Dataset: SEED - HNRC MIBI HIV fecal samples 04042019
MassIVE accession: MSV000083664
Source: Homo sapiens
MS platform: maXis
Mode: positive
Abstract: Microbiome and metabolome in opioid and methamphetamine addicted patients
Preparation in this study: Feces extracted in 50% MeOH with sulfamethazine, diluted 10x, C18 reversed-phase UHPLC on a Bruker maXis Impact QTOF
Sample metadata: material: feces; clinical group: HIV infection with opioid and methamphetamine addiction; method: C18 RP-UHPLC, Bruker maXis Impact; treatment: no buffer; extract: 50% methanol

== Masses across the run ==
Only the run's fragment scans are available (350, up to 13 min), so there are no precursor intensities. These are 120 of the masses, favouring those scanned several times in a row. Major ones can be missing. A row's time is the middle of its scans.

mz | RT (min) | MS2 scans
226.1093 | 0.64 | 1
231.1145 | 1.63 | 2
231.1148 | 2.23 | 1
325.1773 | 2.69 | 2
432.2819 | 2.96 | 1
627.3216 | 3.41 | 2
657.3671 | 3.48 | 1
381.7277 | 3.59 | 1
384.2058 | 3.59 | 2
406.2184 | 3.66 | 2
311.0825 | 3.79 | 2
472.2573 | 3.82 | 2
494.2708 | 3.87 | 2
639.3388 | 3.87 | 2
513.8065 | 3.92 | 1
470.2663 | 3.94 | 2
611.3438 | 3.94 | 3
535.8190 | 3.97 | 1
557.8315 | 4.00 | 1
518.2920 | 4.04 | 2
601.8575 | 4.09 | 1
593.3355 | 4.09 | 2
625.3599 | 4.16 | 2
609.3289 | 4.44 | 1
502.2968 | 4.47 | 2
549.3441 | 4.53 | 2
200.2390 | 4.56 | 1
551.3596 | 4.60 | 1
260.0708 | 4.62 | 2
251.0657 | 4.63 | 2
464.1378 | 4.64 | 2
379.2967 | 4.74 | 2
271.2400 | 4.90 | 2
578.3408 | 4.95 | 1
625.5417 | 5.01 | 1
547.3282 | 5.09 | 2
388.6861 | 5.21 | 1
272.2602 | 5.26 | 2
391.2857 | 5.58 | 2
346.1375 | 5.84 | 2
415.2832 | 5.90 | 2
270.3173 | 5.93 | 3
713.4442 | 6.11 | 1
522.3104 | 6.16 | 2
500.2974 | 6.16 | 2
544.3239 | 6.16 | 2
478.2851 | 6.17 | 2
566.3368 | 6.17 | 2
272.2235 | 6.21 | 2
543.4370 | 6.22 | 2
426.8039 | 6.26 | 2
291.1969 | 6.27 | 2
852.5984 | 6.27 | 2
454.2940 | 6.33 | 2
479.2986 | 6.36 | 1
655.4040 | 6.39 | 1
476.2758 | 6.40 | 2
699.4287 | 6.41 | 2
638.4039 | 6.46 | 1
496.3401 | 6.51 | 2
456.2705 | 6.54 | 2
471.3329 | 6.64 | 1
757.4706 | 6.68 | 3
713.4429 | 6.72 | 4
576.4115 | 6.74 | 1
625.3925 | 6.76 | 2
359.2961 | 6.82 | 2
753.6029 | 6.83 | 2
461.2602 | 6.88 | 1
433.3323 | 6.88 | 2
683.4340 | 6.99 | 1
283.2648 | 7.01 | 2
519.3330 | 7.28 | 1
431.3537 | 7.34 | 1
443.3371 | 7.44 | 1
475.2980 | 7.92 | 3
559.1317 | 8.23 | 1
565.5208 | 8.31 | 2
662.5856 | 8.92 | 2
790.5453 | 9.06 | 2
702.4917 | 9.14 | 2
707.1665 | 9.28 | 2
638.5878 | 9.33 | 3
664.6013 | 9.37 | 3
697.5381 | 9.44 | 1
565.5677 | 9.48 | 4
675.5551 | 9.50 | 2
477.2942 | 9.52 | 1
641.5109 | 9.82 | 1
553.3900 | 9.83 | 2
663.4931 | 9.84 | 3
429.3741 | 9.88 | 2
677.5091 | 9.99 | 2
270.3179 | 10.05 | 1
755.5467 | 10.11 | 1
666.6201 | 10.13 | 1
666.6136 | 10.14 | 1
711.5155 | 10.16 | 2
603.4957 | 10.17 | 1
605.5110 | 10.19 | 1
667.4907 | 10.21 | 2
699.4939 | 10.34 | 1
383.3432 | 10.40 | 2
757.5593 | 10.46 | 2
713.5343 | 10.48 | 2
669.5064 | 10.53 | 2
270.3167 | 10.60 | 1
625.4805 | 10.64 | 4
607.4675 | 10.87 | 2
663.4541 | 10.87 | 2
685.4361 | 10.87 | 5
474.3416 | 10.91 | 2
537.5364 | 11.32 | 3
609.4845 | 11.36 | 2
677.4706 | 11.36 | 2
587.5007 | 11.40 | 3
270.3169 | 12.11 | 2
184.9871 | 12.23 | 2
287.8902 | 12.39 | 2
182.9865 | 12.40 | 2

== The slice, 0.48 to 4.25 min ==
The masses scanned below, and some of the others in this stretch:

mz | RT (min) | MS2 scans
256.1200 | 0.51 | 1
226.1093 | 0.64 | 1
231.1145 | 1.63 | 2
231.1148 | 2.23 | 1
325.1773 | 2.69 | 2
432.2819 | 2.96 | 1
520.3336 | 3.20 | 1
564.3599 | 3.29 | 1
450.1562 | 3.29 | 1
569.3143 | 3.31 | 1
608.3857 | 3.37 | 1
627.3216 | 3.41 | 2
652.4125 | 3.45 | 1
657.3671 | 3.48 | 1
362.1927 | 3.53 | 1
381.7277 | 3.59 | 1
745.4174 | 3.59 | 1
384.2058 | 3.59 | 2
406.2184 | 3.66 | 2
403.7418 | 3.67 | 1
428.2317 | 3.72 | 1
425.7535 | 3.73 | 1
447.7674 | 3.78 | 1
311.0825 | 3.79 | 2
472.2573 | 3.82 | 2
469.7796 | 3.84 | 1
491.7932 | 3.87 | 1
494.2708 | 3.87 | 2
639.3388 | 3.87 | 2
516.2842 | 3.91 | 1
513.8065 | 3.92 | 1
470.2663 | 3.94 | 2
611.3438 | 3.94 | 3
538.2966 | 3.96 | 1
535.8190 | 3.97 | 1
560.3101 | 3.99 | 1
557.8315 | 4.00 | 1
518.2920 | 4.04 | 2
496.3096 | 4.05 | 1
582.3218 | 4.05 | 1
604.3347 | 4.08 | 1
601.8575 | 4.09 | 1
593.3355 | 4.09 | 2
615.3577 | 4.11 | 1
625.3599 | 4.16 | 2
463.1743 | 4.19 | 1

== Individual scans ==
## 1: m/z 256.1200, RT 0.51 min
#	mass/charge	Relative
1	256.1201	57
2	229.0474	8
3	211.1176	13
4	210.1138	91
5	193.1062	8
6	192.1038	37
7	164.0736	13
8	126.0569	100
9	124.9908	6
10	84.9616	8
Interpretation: C12H18NO5+; most likely C12H17NO5 as [M+H]+. No structure assigned. Estimated probability 0.87. Class: Carboxylic acids and derivatives.
Peaks: 126.0569 C6H8NO2+ (C6H10O3 lost); 164.0736 C9H10NO2+ (C3H8O3 lost); 192.1038 C11H14NO2+ (CH2O2 + H2O lost); 210.1138 C11H16NO3+ (CH2O2 lost); 256.1201 C12H18NO5+ (precursor)

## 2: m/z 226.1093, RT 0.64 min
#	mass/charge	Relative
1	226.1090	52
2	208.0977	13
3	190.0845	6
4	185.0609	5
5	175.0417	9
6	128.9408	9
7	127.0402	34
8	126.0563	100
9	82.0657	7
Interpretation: C11H16NO4+; most likely C11H15NO4 as [M+H]+. No structure assigned. Estimated probability 0.94.
Peaks: 82.0657 C5H8N+ (C6H8O4 lost); 126.0563 C6H8NO2+ (C5H8O2 lost); 127.0402 C6H7O3+ (C5H9NO lost); 208.0977 C11H14NO3+ (H2O lost); 226.1090 C11H16NO4+ (precursor)
Chance of each structure for C11H15NO4 [M+H]+: 5-(3-hydroxy-2-methyl-4-oxo-1-pyridinyl)pentanoic acid, Cc1c(O)c(=O)ccn1CCCCC(=O)O, p=22%; not listed, p=78%

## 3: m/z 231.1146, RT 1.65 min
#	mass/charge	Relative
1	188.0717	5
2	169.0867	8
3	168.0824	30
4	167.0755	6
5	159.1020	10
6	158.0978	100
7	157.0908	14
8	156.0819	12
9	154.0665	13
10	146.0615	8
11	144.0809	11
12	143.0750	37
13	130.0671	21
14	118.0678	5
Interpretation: [M+H]+ of Tetrahydroharman-3-carboxylic acid (C13H14N2O2); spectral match. CC1NC(C(=O)O)Cc2c1[nH]c1ccccc21. Compound class: Harmala alkaloids.
Peaks: 130.0671 C9H8N+ indolylmethyl (quinolinium); 146.0615 C9H8NO+ (C4H7NO lost); 154.0665 C11H8N+ (C2H7NO2 lost); 156.0819 C11H10N+ (C2H5NO2 lost); 158.0978 C11H12N+ (C2H3NO2 lost); 168.0824 C12H10N+ (CH5NO2 lost); 188.0717 C11H10NO2+ (C2H5N lost)

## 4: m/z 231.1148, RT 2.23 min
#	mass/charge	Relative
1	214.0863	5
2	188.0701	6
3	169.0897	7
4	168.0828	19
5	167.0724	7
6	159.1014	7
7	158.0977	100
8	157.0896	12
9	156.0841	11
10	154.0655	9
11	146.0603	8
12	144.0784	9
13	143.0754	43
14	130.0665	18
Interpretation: Putatively Tetrahydroharman-3-carboxylic acid (C13H14N2O2, [M+H]+): CC1NC(C(=O)O)Cc2c1[nH]c1ccccc21.
Peaks: 130.0665 C9H8N+ indolylmethyl (quinolinium); 146.0603 C9H8NO+ (C4H7NO lost); 154.0655 C11H8N+ (C2H7NO2 lost); 158.0977 C11H12N+ (C2H3NO2 lost); 168.0828 C12H10N+ (CH5NO2 lost); 214.0863 C13H12NO2+ (NH3 lost)

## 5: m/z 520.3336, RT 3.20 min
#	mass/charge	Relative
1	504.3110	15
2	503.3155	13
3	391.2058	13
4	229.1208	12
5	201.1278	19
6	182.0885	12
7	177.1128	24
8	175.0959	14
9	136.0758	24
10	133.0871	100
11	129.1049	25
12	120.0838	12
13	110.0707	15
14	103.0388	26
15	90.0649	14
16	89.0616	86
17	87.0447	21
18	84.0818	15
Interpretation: Ion formula C22H50NO12+; adduct and structure open. Estimated probability 0.98. Class: Organooxygen compounds.
Peaks: 87.0447 C4H7O2+; 89.0616 C4H9O2+; 103.0388 C4H7O3+; 133.0871 C6H13O3+; 177.1128 C8H17O4+; 201.1278 C14H17O+

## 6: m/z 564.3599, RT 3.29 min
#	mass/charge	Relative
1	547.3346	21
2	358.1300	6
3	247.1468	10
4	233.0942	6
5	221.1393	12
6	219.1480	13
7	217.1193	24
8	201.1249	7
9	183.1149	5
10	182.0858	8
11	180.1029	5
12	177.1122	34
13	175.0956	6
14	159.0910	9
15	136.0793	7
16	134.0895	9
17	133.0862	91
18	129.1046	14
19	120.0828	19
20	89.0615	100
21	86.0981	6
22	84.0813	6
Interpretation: Ion formula C24H54NO13+; adduct and structure open. Estimated probability 1.00. Class: Organooxygen compounds.
Peaks: 89.0615 C4H9O2+; 133.0862 C6H13O3+; 177.1122 C8H17O4+; 180.1029 C10H14NO2+; 221.1393 C10H21O5+; 547.3346 C24H51O13+ (NH3 lost)

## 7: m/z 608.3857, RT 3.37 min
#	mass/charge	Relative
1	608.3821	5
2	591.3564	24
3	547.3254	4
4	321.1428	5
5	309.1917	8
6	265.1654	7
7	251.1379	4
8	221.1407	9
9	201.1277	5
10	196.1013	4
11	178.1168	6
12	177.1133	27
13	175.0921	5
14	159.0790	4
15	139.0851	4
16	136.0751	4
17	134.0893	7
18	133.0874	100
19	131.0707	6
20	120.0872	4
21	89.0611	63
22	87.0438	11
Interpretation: Ion formula C26H58NO14+; adduct and structure open. Estimated probability 1.00. Class: Organooxygen compounds.
Peaks: 87.0438 C4H7O2+; 89.0611 C4H9O2+; 131.0707 C6H11O3+; 133.0874 C6H13O3+; 177.1133 C8H17O4+; 201.1277 C14H17O+; 221.1407 C10H21O5+; 265.1654 C12H25O6+; 309.1917 C14H29O7+

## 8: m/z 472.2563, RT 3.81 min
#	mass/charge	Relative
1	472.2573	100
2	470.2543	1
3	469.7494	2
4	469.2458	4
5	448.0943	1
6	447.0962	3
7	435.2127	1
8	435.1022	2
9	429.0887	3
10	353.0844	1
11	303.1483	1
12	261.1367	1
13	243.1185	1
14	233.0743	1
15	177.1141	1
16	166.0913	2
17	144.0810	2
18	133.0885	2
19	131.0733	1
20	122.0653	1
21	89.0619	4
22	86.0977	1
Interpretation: Small ions: 89.0619 C4H9O2+, 86.0977 C5H12N+.

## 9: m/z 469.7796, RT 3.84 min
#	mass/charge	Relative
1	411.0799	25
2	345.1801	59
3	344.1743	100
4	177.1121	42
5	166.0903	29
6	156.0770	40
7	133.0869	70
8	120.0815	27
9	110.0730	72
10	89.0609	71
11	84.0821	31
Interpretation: Small ions: 89.0609 C4H9O2+, 84.0821 C5H10N+.

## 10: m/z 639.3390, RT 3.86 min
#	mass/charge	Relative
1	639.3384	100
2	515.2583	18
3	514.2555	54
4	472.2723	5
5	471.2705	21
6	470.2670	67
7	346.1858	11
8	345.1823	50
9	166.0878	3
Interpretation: Best ion formula, uncertain: C34H47N4O8+. Estimated probability 0.66.
Peaks: 166.0878 C9H12NO2+; 470.2670 C26H36N3O5+ (C8H11NO3 lost); 514.2555 C27H36N3O7+ (C7H11NO lost); 639.3384 C34H47N4O8+ (precursor)

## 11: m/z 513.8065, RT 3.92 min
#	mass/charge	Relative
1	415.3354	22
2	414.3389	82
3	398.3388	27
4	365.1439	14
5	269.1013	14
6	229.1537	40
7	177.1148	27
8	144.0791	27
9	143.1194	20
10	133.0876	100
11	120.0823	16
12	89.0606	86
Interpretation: Small ions: 120.0823 C8H10N+, 89.0606 C4H9O2+.

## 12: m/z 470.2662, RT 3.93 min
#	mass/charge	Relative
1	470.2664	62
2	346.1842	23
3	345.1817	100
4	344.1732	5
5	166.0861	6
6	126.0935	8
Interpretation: Best ion formula, uncertain: C26H36N3O5+. May be an in-source fragment. Estimated probability 0.89.
Peaks: 126.0935 C7H12NO+; 345.1817 C19H25N2O4+ (C7H11NO lost); 470.2664 C26H36N3O5+ (precursor)

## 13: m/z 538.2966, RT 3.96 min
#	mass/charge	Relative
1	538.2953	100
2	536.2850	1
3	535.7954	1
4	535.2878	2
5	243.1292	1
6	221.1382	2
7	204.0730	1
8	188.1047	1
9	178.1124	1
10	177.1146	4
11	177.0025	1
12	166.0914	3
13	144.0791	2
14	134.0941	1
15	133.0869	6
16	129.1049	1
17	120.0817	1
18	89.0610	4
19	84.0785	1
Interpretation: Small ions: 120.0817 C8H10N+, 89.0610 C4H9O2+.

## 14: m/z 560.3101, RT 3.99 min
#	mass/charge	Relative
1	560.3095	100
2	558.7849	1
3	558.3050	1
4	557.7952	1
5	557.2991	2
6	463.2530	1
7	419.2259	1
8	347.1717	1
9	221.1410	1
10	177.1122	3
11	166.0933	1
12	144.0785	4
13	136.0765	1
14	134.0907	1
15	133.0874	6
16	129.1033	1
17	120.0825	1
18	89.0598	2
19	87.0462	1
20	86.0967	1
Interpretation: C27H46NO11+; most likely C27H42O11 as [M+NH4]+. No structure assigned. This ion alone may not settle the call. Estimated probability 0.75.
Peaks: 87.0462 C4H7O2+; 89.0598 C4H9O2+; 133.0874 C6H13O3+; 177.1122 C8H17O4+; 221.1410 C10H21O5+; 347.1717 C16H27O8+; 560.3095 C27H46NO11+ (precursor)

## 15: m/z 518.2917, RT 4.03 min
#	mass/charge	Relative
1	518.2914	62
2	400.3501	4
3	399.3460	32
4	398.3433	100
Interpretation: Best ion formula, uncertain: C27H45NNaO5S+. Estimated probability 0.58. Class: Steroids and steroid derivatives.
Peaks: 398.3433 C25H45NNaO+ (C2O4S lost); 518.2914 C27H45NNaO5S+ (precursor)

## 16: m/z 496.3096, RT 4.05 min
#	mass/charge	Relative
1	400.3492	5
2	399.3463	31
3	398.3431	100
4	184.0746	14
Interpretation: Best ion formula, uncertain: C27H46NO5S+. Estimated probability 0.52. Class: Steroids and steroid derivatives.
Peaks: 398.3431 C27H44NO+ (H2O4S lost)

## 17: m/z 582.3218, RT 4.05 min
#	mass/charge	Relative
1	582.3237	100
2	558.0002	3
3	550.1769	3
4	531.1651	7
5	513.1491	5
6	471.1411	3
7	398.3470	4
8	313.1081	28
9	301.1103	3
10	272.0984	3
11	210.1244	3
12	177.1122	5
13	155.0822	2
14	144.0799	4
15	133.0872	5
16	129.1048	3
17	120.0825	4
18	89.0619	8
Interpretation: Small ions: 129.1048 C6H13N2O+, 120.0825 C8H10N+, 89.0619 C4H9O2+.

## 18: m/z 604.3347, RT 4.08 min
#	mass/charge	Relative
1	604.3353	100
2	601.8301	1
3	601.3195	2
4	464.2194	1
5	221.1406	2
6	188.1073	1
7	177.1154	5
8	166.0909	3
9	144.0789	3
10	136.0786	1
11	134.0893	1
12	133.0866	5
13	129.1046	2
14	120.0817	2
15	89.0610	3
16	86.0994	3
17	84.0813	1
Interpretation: Small ions: 129.1046 C6H13N2O+, 120.0817 C8H10N+, 89.0610 C4H9O2+, 84.0813 C5H10N+.

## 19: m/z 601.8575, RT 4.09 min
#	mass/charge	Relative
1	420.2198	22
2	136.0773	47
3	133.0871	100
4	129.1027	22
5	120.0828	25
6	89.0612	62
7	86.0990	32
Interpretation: Small ions: 120.0828 C8H10N+, 89.0612 C4H9O2+.

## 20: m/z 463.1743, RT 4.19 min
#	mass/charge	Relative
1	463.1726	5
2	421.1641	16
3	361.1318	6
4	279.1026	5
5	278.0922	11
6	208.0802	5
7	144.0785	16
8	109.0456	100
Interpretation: [M+H]+ of C20H23FN6O6, probably CC(=O)NNC(=O)C(=O)NC(C)(C)c1nc(C(=O)NCc2ccc(F)cc2)c(O)c(=O)n1C. Estimated probability 0.76.
Peaks: 109.0456 C7H6F+ fluorobenzyl; 144.0785 C5H10N3O2+; 208.0802 C11H11FNO2+; 421.1641 C18H22FN6O5+ (C2H2O lost); 463.1726 C20H24FN6O6+ (precursor)
Chance of each structure for C20H23FN6O6 [M+H]+: CC(=O)NNC(=O)C(=O)NC(C)(C)c1nc(C(=O)NCc2ccc(F)cc2)c(O)c(=O)n1C, p=76%; not listed, p=24%

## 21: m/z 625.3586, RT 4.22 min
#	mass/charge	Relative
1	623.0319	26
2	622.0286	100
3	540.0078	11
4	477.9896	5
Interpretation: Best ion formula, uncertain: C34H49N4O7+. A better scan would help confirm this. Some main peaks are unassigned, so the spectrum may be mixed.

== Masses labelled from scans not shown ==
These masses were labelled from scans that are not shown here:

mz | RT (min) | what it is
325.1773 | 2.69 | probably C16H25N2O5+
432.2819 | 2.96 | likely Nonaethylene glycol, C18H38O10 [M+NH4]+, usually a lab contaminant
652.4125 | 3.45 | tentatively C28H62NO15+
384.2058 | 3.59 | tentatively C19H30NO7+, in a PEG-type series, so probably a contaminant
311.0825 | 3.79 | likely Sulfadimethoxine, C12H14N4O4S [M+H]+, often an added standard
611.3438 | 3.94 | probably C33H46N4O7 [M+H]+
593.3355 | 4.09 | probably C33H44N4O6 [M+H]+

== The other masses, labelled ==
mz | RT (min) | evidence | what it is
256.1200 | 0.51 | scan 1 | probably C12H17NO5 [M+H]+
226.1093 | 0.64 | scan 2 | probably C11H15NO4 [M+H]+
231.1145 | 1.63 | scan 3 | putatively Tetrahydroharman-3-carboxylic acid, C13H14N2O2 [M+H]+
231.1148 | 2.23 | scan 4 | putatively Tetrahydroharman-3-carboxylic acid, C13H14N2O2 [M+H]+
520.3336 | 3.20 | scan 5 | C22H50NO12+
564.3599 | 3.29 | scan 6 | C24H54NO13+
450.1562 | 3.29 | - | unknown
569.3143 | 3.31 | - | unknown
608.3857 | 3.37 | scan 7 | C26H58NO14+
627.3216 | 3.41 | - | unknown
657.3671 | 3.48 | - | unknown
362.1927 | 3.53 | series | probably a PEG-type polymer or detergent, one of a series with steps of C2H4O
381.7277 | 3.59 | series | probably a PEG-type polymer or detergent, one of a series with steps of C2H4O
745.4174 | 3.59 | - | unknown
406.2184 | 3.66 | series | probably a PEG-type polymer or detergent, one of a series with steps of C2H4O
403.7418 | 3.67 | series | probably a PEG-type polymer or detergent, one of a series with steps of C2H4O
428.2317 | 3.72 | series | probably a PEG-type polymer or detergent, one of a series with steps of C2H4O
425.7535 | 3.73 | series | probably a PEG-type polymer or detergent, one of a series with steps of C2H4O
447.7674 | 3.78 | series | probably a PEG-type polymer or detergent, one of a series with steps of C2H4O
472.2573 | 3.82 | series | probably a PEG-type polymer or detergent, one of a series with steps of C2H4O
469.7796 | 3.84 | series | probably a PEG-type polymer or detergent, one of a series with steps of C2H4O
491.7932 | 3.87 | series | probably a PEG-type polymer or detergent, one of a series with steps of C2H4O
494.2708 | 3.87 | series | probably a PEG-type polymer or detergent, one of a series with steps of C2H4O
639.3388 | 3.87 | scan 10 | tentatively C34H47N4O8+
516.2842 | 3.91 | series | probably a PEG-type polymer or detergent, one of a series with steps of C2H4O
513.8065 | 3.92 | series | probably a PEG-type polymer or detergent, one of a series with steps of C2H4O
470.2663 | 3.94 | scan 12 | tentatively C26H36N3O5+
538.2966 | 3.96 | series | probably a PEG-type polymer or detergent, one of a series with steps of C2H4O
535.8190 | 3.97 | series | probably a PEG-type polymer or detergent, one of a series with steps of C2H4O
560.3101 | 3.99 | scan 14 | probably C27H42O11 [M+NH4]+, in a PEG-type series, so probably a contaminant
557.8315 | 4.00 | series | probably a PEG-type polymer or detergent, one of a series with steps of C2H4O
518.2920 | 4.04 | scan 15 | tentatively C27H45NNaO5S+
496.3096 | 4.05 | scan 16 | tentatively C27H46NO5S+
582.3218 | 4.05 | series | probably a PEG-type polymer or detergent, one of a series with steps of C2H4O
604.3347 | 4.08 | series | probably a PEG-type polymer or detergent, one of a series with steps of C2H4O
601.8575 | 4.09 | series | probably a PEG-type polymer or detergent, one of a series with steps of C2H4O
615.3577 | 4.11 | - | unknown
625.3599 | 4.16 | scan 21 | tentatively C34H49N4O7+ (the spectrum may be mixed)
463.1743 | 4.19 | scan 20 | likely CC(=O)NNC(=O)C(=O)NC(C)(C)c1nc(C(=O)NCc2ccc(F)cc2)c(O)c(=O)n1C, C20H23FN6O6 [M+H]+